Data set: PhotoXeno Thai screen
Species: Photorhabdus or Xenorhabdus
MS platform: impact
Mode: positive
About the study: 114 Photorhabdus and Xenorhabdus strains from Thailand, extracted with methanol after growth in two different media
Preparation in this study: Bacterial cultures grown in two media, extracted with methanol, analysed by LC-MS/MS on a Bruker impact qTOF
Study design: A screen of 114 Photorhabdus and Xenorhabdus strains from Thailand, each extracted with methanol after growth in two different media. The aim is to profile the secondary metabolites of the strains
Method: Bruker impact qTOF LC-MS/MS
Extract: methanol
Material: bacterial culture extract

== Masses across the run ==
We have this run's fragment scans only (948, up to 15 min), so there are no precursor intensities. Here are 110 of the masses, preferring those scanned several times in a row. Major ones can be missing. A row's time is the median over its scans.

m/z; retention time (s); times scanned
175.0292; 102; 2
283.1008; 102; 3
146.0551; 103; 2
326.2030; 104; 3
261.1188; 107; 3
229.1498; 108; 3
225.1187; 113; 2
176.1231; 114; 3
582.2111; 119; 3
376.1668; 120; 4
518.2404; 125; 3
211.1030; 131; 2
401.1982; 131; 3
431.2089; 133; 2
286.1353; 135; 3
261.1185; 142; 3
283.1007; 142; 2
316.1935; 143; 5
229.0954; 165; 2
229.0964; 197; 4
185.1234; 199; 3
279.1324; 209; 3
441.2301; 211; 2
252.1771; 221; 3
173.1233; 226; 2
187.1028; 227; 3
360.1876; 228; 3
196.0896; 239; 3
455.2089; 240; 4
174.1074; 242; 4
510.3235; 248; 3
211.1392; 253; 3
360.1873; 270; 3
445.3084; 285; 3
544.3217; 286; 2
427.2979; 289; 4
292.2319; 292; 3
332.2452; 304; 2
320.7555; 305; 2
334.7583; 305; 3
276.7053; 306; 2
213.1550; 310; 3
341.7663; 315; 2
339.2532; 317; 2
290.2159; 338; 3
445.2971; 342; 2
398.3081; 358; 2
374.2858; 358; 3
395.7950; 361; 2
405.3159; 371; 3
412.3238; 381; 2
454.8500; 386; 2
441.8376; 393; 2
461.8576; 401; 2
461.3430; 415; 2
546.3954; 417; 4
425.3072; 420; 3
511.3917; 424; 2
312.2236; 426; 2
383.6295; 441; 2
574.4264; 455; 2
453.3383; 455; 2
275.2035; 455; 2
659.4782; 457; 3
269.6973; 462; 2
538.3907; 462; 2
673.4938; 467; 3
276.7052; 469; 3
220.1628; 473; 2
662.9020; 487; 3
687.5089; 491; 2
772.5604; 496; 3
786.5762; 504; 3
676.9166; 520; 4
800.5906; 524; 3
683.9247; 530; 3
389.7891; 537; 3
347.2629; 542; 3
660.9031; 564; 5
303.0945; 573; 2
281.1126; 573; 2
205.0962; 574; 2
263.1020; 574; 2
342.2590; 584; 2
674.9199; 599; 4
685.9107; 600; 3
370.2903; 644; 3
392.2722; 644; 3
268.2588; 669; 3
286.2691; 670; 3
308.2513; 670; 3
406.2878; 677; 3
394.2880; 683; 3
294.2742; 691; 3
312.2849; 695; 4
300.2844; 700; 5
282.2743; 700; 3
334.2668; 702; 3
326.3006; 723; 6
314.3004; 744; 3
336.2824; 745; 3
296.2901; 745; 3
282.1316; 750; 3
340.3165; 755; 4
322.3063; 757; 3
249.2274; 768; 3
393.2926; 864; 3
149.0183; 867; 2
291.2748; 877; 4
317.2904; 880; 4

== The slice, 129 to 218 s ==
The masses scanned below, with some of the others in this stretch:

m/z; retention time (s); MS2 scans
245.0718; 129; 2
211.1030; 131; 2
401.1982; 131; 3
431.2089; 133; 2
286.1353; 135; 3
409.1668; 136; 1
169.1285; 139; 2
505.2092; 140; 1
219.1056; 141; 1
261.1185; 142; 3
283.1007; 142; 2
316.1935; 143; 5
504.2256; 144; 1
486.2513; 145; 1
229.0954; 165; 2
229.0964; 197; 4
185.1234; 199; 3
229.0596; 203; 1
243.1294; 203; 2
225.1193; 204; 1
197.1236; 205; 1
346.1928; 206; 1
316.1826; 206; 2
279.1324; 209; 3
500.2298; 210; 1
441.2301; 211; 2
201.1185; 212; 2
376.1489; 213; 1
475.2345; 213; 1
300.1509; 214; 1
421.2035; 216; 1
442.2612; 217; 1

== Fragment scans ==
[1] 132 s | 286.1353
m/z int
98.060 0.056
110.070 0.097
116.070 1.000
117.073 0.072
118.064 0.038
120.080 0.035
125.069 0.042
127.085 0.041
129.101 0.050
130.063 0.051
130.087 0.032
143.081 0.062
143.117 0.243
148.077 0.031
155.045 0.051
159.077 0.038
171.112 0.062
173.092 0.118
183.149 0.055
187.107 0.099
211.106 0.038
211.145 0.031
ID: Tentative composition C15H21NNaO3+. (p = 0.65).
Peak formulas, by exact mass: m/z 187.107 C11H16NaO+ (loss of C4H5NO2); m/z 173.092 C10H14NaO+; m/z 155.045 C9H8NaO+; m/z 116.070 C5H10NO2+; m/z 98.060 C5H8NO+

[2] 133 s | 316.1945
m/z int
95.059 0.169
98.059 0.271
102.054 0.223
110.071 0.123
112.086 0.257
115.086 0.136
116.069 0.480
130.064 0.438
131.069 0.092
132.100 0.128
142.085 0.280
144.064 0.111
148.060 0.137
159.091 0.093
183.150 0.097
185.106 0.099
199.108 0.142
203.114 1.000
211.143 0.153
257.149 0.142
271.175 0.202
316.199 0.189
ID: Ion C13H26N5O4+, likely [M+H]+ of C13H25N5O4; structure open. (p = 0.81).
Peak formulas, by exact mass: m/z 316.199 C13H26N5O4+ precursor; m/z 271.175 C12H23N4O3+ (loss of CH3NO); m/z 257.149 C12H21N2O4+ (loss of CH5N3); m/z 211.143 C11H19N2O2+; m/z 203.114 C7H15N4O3+; m/z 199.108 C9H15N2O3+; m/z 185.106 C12H13N2+; m/z 183.150 C10H19N2O+; m/z 159.091 C10H11N2+; m/z 144.064 C6H10NO3+; m/z 142.085 C7H12NO2+; m/z 132.100 C6H14NO2+; m/z 130.064 C9H8N+; m/z 116.069 C5H10NO2+; m/z 115.086 C5H11N2O+; m/z 112.086 C5H10N3+; m/z 110.071 C5H8N3+; m/z 102.054 C4H8NO2+; m/z 98.059 C5H8NO+; m/z 95.059 C5H7N2+

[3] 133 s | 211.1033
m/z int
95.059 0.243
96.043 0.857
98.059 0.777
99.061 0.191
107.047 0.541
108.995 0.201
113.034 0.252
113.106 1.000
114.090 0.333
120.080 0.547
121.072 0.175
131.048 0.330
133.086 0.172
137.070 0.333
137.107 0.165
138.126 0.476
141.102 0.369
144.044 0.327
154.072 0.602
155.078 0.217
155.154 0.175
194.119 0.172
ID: Low-mass fragments fit 137.107 C8H13N2+, 113.106 C6H13N2+.

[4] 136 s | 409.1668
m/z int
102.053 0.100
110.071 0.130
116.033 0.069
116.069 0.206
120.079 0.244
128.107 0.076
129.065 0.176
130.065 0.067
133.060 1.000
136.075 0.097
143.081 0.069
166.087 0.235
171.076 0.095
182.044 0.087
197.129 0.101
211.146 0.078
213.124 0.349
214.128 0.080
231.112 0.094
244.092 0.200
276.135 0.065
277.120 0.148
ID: [M+H]+ of C18H24N4O7; a weak lead is Asp-Gln-Phe, NC(=O)CCC(NC(=O)C(N)CC(=O)O)C(=O)NC(Cc1ccccc1)C(=O)O or something close to it. (p = 0.69). Likely class: Polypeptides.
Peak formulas, by exact mass: m/z 244.092 C9H14N3O5+; m/z 231.112 C13H15N2O2+; m/z 211.146 C16H19+; m/z 182.044 C8H8NO4+; m/z 171.076 C7H11N2O3+; m/z 166.087 C9H12NO2+; m/z 143.081 C6H11N2O2+; m/z 136.075 C8H10NO+; m/z 133.060 C4H9N2O3+; m/z 130.065 C9H8N+; m/z 129.065 C5H9N2O2+; m/z 128.107 C7H14NO+; m/z 120.079 C8H10N+; m/z 116.069 C5H10NO2+; m/z 116.033 C4H6NO3+; m/z 110.071 C5H8N3+

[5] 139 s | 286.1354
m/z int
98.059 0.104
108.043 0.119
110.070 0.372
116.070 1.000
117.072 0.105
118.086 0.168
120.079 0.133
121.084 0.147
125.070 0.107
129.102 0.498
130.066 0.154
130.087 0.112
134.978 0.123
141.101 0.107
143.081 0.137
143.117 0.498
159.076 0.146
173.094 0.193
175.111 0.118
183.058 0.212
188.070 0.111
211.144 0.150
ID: Low-mass fragments fit 121.084 C5H13O3+, 118.086 C5H12NO2+, 116.070 C5H10NO2+.

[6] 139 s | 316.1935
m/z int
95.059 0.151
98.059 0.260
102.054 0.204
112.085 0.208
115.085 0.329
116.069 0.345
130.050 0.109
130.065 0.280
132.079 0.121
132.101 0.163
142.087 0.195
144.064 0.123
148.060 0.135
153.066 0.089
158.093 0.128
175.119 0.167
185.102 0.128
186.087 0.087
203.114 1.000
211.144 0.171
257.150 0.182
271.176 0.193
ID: Ion C13H26N5O4+, likely [M+H]+ of C13H25N5O4; structure open. (p = 0.81).
Peak formulas, by exact mass: m/z 271.176 C12H23N4O3+ (loss of CH3NO); m/z 257.150 C12H21N2O4+ (loss of CH5N3); m/z 211.144 C11H19N2O2+; m/z 203.114 C7H15N4O3+; m/z 186.087 C7H12N3O3+; m/z 185.102 C7H13N4O2+; m/z 175.119 C6H15N4O2+; m/z 153.066 C7H9N2O2+; m/z 144.064 C6H10NO3+; m/z 142.087 C7H12NO2+; m/z 132.101 C6H14NO2+; m/z 132.079 C9H10N+; m/z 130.065 C9H8N+; m/z 130.050 C5H8NO3+; m/z 116.069 C5H10NO2+; m/z 115.085 C5H11N2O+; m/z 112.085 C5H10N3+; m/z 102.054 C4H8NO2+; m/z 98.059 C5H8NO+; m/z 95.059 C5H7N2+

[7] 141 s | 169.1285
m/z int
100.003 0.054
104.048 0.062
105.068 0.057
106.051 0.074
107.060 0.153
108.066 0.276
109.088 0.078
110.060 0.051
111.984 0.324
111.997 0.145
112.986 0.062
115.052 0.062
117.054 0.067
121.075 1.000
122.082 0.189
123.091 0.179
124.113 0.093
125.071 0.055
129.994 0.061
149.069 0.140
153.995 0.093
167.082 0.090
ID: Unassigned.

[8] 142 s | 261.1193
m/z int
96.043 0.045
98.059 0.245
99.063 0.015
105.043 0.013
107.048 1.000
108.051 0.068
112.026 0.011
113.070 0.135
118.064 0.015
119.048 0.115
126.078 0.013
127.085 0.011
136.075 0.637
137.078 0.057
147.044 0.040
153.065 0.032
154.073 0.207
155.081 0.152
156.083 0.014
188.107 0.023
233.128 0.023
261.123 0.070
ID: [M+H]+ of C14H16N2O3; probably cyclo(tyrosyl-prolyl), O=C1NC(Cc2ccc(O)cc2)C(=O)N2CCCC12 or a near isomer. (p = 0.87). Likely class: Carboxylic acids and derivatives.
Peak formulas, by exact mass: m/z 261.123 C14H17N2O3+ precursor; m/z 155.081 C7H11N2O2+; m/z 147.044 C9H7O2+; m/z 136.075 C8H10NO+; m/z 119.048 C8H7O+; m/z 113.070 C5H9N2O+; m/z 107.048 C7H7O+; m/z 98.059 C5H8NO+; m/z 96.043 C5H6NO+

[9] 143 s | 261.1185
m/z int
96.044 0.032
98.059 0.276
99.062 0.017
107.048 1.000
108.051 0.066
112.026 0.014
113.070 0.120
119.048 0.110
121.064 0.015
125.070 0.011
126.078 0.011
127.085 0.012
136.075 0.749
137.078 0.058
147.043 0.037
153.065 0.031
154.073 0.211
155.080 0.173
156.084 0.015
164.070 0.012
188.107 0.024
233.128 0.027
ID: [M+H]+ of C14H16N2O3; probably cyclo(tyrosyl-prolyl), O=C1NC(Cc2ccc(O)cc2)C(=O)N2CCCC12 or a near isomer. (p = 0.87). Likely class: Carboxylic acids and derivatives.
Peak formulas, by exact mass: m/z 155.080 C7H11N2O2+; m/z 136.075 C8H10NO+; m/z 119.048 C8H7O+; m/z 113.070 C5H9N2O+; m/z 107.048 C7H7O+; m/z 98.059 C5H8NO+

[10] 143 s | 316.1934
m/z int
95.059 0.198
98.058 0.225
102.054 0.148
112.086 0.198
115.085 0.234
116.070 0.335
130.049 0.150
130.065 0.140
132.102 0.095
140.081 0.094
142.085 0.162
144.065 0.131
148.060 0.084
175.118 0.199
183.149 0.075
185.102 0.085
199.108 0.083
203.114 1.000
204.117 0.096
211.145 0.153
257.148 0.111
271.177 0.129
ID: Ion C13H26N5O4+, likely [M+H]+ of C13H25N5O4; structure open. (p = 0.82).
Peak formulas, by exact mass: m/z 271.177 C12H23N4O3+ (loss of CH3NO); m/z 257.148 C12H21N2O4+ (loss of CH5N3); m/z 211.145 C11H19N2O2+; m/z 203.114 C7H15N4O3+; m/z 199.108 C9H15N2O3+; m/z 185.102 C7H13N4O2+; m/z 183.149 C10H19N2O+; m/z 175.118 C6H15N4O2+; m/z 144.065 C6H10NO3+; m/z 142.085 C7H12NO2+; m/z 140.081 C6H10N3O+; m/z 132.102 C6H14NO2+; m/z 130.065 C9H8N+; m/z 130.049 C5H8NO3+; m/z 116.070 C5H10NO2+; m/z 115.085 C5H11N2O+; m/z 112.086 C5H10N3+; m/z 102.054 C4H8NO2+; m/z 98.058 C5H8NO+; m/z 95.059 C5H7N2+

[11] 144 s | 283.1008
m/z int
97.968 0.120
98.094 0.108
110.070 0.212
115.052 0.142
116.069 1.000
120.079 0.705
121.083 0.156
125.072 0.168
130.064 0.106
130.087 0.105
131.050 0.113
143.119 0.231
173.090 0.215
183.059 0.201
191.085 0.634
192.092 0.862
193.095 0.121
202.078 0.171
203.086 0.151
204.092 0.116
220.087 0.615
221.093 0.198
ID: Appears at about the same time as scan 8, and the two masses fit one molecule, C14H16N2O3, as [M+H]+ there and [M+Na]+ here. [M+Na]+ of C14H16N2O3; a weak lead is cyclo(tyrosyl-prolyl), O=C1NC(Cc2ccc(O)cc2)C(=O)N2CCCC12 or something close to it. This ion alone may not settle the call. (p = 0.67).
Peak formulas, by exact mass: m/z 131.050 C9H7O+; m/z 130.087 C6H12NO2+; m/z 130.064 C9H8N+; m/z 125.072 C6H9N2O+; m/z 116.069 C5H10NO2+; m/z 98.094 C6H12N+

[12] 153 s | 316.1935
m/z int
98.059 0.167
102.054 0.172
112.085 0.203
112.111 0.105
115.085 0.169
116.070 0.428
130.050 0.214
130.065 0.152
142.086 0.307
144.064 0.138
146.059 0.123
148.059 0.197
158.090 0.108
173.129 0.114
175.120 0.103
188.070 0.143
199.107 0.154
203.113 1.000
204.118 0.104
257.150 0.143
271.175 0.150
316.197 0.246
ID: Ion C13H26N5O4+, likely [M+H]+ of C13H25N5O4; structure open. (p = 0.81).
Peak formulas, by exact mass: m/z 316.197 C13H26N5O4+ precursor; m/z 271.175 C12H23N4O3+ (loss of CH3NO); m/z 257.150 C12H21N2O4+ (loss of CH5N3); m/z 203.113 C7H15N4O3+; m/z 199.107 C9H15N2O3+; m/z 175.120 C11H15N2+; m/z 173.129 C8H17N2O2+; m/z 158.090 C6H12N3O2+; m/z 146.059 C9H8NO+; m/z 144.064 C6H10NO3+; m/z 142.086 C7H12NO2+; m/z 130.065 C9H8N+; m/z 130.050 C5H8NO3+; m/z 116.070 C5H10NO2+; m/z 115.085 C5H11N2O+; m/z 112.111 C7H14N+; m/z 112.085 C5H10N3+; m/z 102.054 C4H8NO2+; m/z 98.059 C5H8NO+

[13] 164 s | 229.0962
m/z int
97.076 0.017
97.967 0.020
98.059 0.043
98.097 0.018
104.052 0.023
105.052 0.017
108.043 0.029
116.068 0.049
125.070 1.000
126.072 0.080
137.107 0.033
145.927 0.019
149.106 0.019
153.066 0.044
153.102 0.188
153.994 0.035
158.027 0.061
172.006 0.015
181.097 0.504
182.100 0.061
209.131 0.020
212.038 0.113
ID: [M+H]+ of C10H16N2O2S; a weak lead is cyclo(methionylpropyl), CSCCC1NC(=O)C2CCCN2C1=O or something close to it. (p = 0.53).
Peak formulas, by exact mass: m/z 181.097 C9H13N2O2+ (loss of CH4S); m/z 158.027 C6H8NO2S+ (loss of C4H9N); m/z 153.102 C8H13N2O+ (loss of C2H4OS); m/z 153.066 C7H9N2O2+ (loss of C3H8S); m/z 125.070 C6H9N2O+; m/z 98.059 C5H8NO+

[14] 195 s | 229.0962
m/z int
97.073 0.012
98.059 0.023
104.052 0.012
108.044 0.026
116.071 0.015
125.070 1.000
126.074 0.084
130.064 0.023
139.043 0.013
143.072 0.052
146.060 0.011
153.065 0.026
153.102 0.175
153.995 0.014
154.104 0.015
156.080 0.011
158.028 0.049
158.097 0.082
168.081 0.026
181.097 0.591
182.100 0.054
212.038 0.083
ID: [M+H]+ of C10H16N2O2S; a weak lead is cyclo(methionylpropyl), CSCCC1NC(=O)C2CCCN2C1=O or something close to it. (p = 0.56).
Peak formulas, by exact mass: m/z 181.097 C9H13N2O2+ (loss of CH4S); m/z 153.102 C8H13N2O+ (loss of C2H4OS); m/z 125.070 C6H9N2O+

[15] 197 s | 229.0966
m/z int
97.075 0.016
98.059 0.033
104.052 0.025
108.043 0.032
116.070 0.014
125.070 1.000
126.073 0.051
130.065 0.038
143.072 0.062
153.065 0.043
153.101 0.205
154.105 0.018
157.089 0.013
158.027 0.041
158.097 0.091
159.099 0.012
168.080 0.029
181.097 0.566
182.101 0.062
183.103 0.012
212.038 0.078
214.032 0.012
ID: [M+H]+ of C10H16N2O2S; a weak lead is cyclo(methionylpropyl), CSCCC1NC(=O)C2CCCN2C1=O or something close to it. (p = 0.56).
Peak formulas, by exact mass: m/z 181.097 C9H13N2O2+ (loss of CH4S); m/z 158.027 C6H8NO2S+ (loss of C4H9N); m/z 153.101 C8H13N2O+ (loss of C2H4OS); m/z 153.065 C7H9N2O2+ (loss of C3H8S); m/z 125.070 C6H9N2O+

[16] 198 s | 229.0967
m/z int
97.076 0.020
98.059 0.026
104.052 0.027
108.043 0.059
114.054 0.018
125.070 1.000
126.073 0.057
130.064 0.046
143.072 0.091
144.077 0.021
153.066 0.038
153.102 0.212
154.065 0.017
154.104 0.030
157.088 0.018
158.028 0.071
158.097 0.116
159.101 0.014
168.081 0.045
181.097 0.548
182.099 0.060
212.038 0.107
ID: [M+H]+ of C10H16N2O2S; a weak lead is cyclo(methionylpropyl), CSCCC1NC(=O)C2CCCN2C1=O or something close to it. (p = 0.54).
Peak formulas, by exact mass: m/z 181.097 C9H13N2O2+ (loss of CH4S); m/z 168.081 C9H14NS+ (loss of CH3NO2); m/z 158.028 C6H8NO2S+ (loss of C4H9N); m/z 153.102 C8H13N2O+ (loss of C2H4OS); m/z 130.064 C9H8N+; m/z 125.070 C6H9N2O+; m/z 108.043 C6H6NO+

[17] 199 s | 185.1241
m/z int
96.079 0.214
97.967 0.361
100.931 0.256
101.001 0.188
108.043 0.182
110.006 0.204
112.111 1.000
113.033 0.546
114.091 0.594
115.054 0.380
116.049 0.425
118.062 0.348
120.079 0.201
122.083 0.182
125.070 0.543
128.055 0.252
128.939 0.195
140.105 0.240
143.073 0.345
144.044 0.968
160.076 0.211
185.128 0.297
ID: No annotation.

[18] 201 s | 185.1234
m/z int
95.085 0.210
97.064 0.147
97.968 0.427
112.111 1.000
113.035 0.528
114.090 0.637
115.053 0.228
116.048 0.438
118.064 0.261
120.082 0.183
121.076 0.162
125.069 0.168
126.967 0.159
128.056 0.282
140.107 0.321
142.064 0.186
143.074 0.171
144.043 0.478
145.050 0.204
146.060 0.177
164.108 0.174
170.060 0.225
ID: Low-mass fragments fit 112.111 C7H14N+.

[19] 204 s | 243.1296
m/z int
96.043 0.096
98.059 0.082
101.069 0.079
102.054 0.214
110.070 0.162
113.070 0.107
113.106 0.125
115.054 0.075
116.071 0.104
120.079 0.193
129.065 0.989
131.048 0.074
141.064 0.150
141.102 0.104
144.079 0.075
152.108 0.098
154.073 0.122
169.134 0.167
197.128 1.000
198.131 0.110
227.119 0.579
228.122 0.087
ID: Ion C11H19N2O4+, likely [M+H]+ of C11H18N2O4; structure open. This scan alone may not settle the call. (p = 0.87).
Peak formulas, by exact mass: m/z 197.128 C10H17N2O2+ (loss of CH2O2); m/z 169.134 C9H17N2O+ (loss of C2H2O3); m/z 152.108 C9H14NO+ (loss of C2H5NO3); m/z 144.079 C10H10N+; m/z 141.102 C7H13N2O+; m/z 141.064 C6H9N2O2+; m/z 131.048 C9H7O+; m/z 129.065 C5H9N2O2+; m/z 120.079 C8H10N+; m/z 116.071 C5H10NO2+; m/z 115.054 C9H7+; m/z 113.106 C6H13N2+; m/z 113.070 C5H9N2O+; m/z 102.054 C4H8NO2+; m/z 101.069 C4H9N2O+; m/z 98.059 C5H8NO+; m/z 96.043 C5H6NO+

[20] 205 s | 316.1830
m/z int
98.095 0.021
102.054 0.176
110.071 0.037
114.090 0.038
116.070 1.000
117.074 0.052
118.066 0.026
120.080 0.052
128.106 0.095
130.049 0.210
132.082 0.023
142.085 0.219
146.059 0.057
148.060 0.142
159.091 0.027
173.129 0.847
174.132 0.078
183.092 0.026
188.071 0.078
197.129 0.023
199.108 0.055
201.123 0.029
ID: Ion C14H26N3O5+, likely [M+H]+ of C14H25N3O5; structure open. (p = 0.99). Likely class: Carboxylic acids and derivatives.
Chance of each structure for C14H25N3O5 [M+H]+: Thr-Val-Pro, CC(C)C(NC(=O)C(N)C(C)O)C(=O)N1CCCC1C(=O)O: 0.13; Ser-Ile-Pro, CCC(C)C(NC(=O)C(N)CO)C(=O)N1CCCC1C(=O)O: 0.08; Ser-Leu-Pro, CC(C)CC(NC(=O)C(N)CO)C(=O)N1CCCC1C(=O)O: 0.04; something else: 0.75
Peak formulas, by exact mass: m/z 199.108 C9H15N2O3+; m/z 188.071 C11H10NO2+; m/z 173.129 C8H17N2O2+; m/z 148.060 C5H10NO4+; m/z 146.059 C9H8NO+; m/z 142.085 C7H12NO2+; m/z 130.049 C5H8NO3+; m/z 128.106 C7H14NO+; m/z 120.080 C8H10N+; m/z 116.070 C5H10NO2+; m/z 102.054 C4H8NO2+

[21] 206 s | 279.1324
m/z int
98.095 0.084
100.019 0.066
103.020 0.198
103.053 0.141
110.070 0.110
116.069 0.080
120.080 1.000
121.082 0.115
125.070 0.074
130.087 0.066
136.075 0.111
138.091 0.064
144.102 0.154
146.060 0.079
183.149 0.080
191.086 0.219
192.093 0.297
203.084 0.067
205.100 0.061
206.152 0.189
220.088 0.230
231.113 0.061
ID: Low-mass fragments fit 116.069 C5H10NO2+, 98.095 C6H12N+.

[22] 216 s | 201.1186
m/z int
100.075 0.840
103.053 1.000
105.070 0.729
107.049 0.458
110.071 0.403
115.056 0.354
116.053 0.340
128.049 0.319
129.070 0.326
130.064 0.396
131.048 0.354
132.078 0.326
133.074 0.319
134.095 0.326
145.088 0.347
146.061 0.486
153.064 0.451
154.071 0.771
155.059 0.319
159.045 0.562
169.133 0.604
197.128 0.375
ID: No confident match or formula.

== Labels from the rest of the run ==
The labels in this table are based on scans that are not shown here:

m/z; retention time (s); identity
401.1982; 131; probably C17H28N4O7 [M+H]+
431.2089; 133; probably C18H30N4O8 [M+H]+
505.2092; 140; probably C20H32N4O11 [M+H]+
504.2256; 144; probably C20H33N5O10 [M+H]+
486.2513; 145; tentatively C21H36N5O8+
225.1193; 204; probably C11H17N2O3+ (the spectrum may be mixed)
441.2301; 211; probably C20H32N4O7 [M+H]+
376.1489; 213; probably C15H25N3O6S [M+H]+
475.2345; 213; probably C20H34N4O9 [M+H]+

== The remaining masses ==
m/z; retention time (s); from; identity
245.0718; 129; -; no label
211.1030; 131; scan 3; no label
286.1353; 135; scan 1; tentatively C15H21NNaO3+
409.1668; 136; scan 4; tentatively Asp-Gln-Phe or an isomer, C18H24N4O7 [M+H]+
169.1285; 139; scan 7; no label
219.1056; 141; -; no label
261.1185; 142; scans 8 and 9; likely cyclo(tyrosyl-prolyl) or an isomer, C14H16N2O3 [M+H]+
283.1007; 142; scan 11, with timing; probably [M+Na]+ of the molecule that gives 261.1185 (likely cyclo(tyrosyl-prolyl) or an isomer)
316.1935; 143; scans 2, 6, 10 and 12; probably C13H25N5O4 [M+H]+
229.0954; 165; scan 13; tentatively cyclo(methionylpropyl) or an isomer, C10H16N2O2S [M+H]+
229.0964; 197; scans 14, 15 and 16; tentatively cyclo(methionylpropyl) or an isomer, C10H16N2O2S [M+H]+
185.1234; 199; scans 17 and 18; no label
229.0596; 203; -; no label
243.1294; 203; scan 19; probably C11H18N2O4 [M+H]+
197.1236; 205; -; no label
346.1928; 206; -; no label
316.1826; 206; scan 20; probably C14H25N3O5 [M+H]+
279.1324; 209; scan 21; no label
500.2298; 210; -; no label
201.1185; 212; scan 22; no label
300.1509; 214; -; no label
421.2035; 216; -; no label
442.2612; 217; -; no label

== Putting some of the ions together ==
- At 142 s, 2 masses probably come from one molecule, likely cyclo(tyrosyl-prolyl) or an isomer (C14H16N2O3): 261.1185 [M+H]+ and 283.1007 [M+Na]+.